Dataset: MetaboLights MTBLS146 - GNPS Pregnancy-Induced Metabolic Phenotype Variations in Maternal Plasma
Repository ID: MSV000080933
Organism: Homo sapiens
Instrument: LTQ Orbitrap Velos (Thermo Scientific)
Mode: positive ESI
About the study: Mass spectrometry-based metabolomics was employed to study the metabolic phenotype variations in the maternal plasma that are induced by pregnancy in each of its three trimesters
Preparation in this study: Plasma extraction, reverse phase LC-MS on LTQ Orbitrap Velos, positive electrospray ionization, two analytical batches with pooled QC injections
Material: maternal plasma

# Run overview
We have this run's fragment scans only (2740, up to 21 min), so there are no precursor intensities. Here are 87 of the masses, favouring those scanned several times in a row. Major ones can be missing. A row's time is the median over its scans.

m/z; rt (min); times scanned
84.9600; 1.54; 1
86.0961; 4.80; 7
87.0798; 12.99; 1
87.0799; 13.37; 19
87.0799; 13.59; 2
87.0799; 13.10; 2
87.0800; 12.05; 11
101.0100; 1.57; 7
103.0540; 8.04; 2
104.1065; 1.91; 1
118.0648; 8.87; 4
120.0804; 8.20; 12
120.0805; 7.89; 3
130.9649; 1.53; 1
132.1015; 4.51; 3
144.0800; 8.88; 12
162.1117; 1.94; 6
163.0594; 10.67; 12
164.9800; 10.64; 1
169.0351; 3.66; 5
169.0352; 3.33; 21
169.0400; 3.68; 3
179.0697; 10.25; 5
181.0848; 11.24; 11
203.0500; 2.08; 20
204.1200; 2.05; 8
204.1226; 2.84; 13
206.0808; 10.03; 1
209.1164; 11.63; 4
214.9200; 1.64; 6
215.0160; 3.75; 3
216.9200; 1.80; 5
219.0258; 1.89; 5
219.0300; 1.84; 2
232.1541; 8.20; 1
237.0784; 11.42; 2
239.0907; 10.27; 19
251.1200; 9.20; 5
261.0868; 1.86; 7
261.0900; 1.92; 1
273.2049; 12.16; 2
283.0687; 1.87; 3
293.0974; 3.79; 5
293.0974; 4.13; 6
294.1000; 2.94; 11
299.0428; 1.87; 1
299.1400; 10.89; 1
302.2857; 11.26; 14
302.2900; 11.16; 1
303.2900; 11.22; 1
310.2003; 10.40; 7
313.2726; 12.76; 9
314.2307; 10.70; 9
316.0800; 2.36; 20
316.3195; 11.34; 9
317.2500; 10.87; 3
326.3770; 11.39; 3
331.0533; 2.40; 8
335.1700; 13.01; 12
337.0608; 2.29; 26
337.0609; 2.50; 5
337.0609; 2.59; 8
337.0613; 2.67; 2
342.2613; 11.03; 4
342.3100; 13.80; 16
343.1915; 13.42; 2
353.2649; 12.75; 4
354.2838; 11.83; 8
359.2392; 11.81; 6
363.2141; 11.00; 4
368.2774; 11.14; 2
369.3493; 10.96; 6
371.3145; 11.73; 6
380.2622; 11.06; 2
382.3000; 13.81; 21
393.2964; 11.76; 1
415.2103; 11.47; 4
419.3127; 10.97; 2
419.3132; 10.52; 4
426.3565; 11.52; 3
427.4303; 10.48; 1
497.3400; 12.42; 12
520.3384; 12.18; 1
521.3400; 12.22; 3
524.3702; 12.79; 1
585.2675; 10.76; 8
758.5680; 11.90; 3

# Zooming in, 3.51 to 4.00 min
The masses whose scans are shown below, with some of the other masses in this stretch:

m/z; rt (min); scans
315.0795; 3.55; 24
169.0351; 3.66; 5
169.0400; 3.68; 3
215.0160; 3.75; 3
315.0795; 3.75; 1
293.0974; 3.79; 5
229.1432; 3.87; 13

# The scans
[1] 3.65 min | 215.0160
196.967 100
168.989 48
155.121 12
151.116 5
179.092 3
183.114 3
Ion formula C6H8NaO7+; adduct and structure open. This scan alone may not settle the call. Some main peaks are unassigned, so the spectrum may be mixed.

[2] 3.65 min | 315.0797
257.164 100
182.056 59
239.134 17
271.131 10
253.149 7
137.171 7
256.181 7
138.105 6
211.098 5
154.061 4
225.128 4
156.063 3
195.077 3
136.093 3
Best ion formula, uncertain: C10H16N2NaO8+. This scan alone may not settle the call. Some main peaks are unassigned, so the spectrum may be mixed.

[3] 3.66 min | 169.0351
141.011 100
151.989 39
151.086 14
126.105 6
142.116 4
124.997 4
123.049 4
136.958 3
Ion formula C5H5N4O3+; adduct and structure open. This scan alone may not settle the call. Some main peaks are unassigned, so the spectrum may be mixed.

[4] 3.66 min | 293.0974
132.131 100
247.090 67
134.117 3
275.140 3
Best ion formula, uncertain: C10H17N2O8+. This ion alone may not settle the call. Some main peaks are unassigned, so the spectrum may be mixed.

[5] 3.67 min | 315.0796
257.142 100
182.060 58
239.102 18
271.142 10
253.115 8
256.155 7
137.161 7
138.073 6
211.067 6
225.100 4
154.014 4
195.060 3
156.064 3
Best ion formula, uncertain: C10H16N2NaO8+. This scan alone may not settle the call. Some main peaks are unassigned, so the spectrum may be mixed.

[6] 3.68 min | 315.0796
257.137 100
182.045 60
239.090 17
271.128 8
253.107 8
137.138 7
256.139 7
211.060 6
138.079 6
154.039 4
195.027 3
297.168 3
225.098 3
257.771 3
Best ion formula, uncertain: C10H16N2NaO8+. Some main peaks are unassigned, so the spectrum may be mixed.

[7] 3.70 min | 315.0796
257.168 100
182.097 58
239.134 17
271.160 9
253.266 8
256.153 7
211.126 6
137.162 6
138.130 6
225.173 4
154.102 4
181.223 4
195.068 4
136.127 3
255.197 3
Best ion formula, uncertain: C10H16N2NaO8+. This scan alone may not settle the call. Some main peaks are unassigned, so the spectrum may be mixed.

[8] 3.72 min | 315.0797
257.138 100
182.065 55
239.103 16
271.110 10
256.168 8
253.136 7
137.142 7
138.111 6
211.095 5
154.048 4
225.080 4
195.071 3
Ion formula C10H16N2NaO8+; adduct and structure open. This scan alone may not settle the call. Some main peaks are unassigned, so the spectrum may be mixed.

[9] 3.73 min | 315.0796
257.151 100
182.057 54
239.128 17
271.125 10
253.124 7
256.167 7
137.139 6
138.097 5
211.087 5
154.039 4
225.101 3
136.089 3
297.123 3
Best ion formula, uncertain: C10H16N2NaO8+. This scan alone may not settle the call. Some main peaks are unassigned, so the spectrum may be mixed.

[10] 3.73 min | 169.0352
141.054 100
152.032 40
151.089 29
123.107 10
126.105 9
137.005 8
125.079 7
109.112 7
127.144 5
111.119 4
Best ion formula, uncertain: C5H5N4O3+. This scan alone may not settle the call. Some main peaks are unassigned, so the spectrum may be mixed.

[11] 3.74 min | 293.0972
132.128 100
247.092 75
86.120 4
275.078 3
Best ion formula, uncertain: C10H17N2O8+. This ion alone may not settle the call. Some main peaks are unassigned, so the spectrum may be mixed.

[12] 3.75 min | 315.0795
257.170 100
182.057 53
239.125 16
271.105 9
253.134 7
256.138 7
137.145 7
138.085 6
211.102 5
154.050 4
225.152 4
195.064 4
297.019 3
Ion formula C10H16N2NaO8+; adduct and structure open. This scan alone may not settle the call. Some main peaks are unassigned, so the spectrum may be mixed.

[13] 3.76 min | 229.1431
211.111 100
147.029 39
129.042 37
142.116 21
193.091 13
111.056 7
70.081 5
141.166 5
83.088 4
Ion formula C12H21O4+; adduct and structure open. This scan alone may not settle the call. Some main peaks are unassigned, so the spectrum may be mixed.

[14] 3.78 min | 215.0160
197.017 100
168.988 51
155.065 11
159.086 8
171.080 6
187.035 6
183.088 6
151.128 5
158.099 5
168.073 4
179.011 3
Ion formula C6H8NaO7+; adduct and structure open. This scan alone may not settle the call. Some main peaks are unassigned, so the spectrum may be mixed.

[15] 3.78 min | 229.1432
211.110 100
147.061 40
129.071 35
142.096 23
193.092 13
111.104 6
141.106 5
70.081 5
Ion formula C12H21O4+; adduct and structure open. This scan alone may not settle the call. Some main peaks are unassigned, so the spectrum may be mixed.

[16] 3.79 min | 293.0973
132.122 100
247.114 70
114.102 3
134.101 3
Reads as metal adduct ion. This scan alone may not settle the call. Estimated probability 0.81.

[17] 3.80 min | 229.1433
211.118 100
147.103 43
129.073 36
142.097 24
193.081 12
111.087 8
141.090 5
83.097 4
Ion formula C12H21O4+; adduct and structure open. This scan alone may not settle the call. Some main peaks are unassigned, so the spectrum may be mixed.

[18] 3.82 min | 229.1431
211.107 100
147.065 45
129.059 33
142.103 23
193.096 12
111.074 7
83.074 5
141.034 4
Ion formula C12H21O4+; adduct and structure open. This scan alone may not settle the call. Some main peaks are unassigned, so the spectrum may be mixed.

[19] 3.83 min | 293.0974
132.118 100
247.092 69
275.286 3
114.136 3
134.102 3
Best ion formula, uncertain: C10H17N2O8+. This ion alone may not settle the call. Some main peaks are unassigned, so the spectrum may be mixed.

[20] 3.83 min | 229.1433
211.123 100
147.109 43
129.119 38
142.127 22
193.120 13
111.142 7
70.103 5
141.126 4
Best ion formula, uncertain: C12H21O4+. This scan alone may not settle the call. Some main peaks are unassigned, so the spectrum may be mixed.

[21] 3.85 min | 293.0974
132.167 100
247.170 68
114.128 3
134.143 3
Reads as metal adduct ion. This scan alone may not settle the call. Estimated probability 0.80.

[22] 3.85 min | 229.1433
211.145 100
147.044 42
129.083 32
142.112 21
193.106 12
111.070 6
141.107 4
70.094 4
Best ion formula, uncertain: C12H21O4+. This scan alone may not settle the call. Some main peaks are unassigned, so the spectrum may be mixed.

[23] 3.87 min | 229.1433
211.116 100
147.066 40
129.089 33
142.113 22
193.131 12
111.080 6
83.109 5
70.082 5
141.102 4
Ion formula C12H21O4+; adduct and structure open. This scan alone may not settle the call. Some main peaks are unassigned, so the spectrum may be mixed.

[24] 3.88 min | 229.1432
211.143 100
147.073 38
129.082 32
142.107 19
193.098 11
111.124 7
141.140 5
Best ion formula, uncertain: C12H21O4+. This scan alone may not settle the call. Some main peaks are unassigned, so the spectrum may be mixed.

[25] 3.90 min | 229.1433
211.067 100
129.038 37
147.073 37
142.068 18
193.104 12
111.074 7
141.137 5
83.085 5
Best ion formula, uncertain: C12H21O4+. This scan alone may not settle the call. Some main peaks are unassigned, so the spectrum may be mixed.

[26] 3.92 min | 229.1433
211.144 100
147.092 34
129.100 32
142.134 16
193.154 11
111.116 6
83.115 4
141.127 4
Best ion formula, uncertain: C12H21O4+. This scan alone may not settle the call. Some main peaks are unassigned, so the spectrum may be mixed.

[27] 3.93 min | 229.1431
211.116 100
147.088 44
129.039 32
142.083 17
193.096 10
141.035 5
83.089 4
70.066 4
Best ion formula, uncertain: C12H21O4+. This scan alone may not settle the call. Some main peaks are unassigned, so the spectrum may be mixed.

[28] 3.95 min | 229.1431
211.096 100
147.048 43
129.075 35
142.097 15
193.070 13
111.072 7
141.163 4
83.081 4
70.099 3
Ion formula C12H21O4+; adduct and structure open. This scan alone may not settle the call. Some main peaks are unassigned, so the spectrum may be mixed.

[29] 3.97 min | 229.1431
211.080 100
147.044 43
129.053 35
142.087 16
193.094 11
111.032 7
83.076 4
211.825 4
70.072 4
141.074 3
Best ion formula, uncertain: C12H21O4+. This scan alone may not settle the call. Some main peaks are unassigned, so the spectrum may be mixed.

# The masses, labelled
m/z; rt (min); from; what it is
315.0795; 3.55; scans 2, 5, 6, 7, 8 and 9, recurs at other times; tentatively C10H16N2NaO8+ (the spectrum may be mixed) (perhaps background, or a peak's tail)
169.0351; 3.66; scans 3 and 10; probably C5H5N4O3+ (the spectrum may be mixed)
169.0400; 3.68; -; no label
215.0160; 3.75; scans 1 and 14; probably C6H8NaO7+ (the spectrum may be mixed)
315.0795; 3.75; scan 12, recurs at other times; probably C10H16N2NaO8+ (the spectrum may be mixed) (perhaps background, or a peak's tail)
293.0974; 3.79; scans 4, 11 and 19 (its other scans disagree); tentatively C10H17N2O8+ (the spectrum may be mixed)
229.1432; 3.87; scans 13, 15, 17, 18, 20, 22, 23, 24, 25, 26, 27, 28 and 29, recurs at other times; probably C12H21O4+ (the spectrum may be mixed) (perhaps background, or a peak's tail)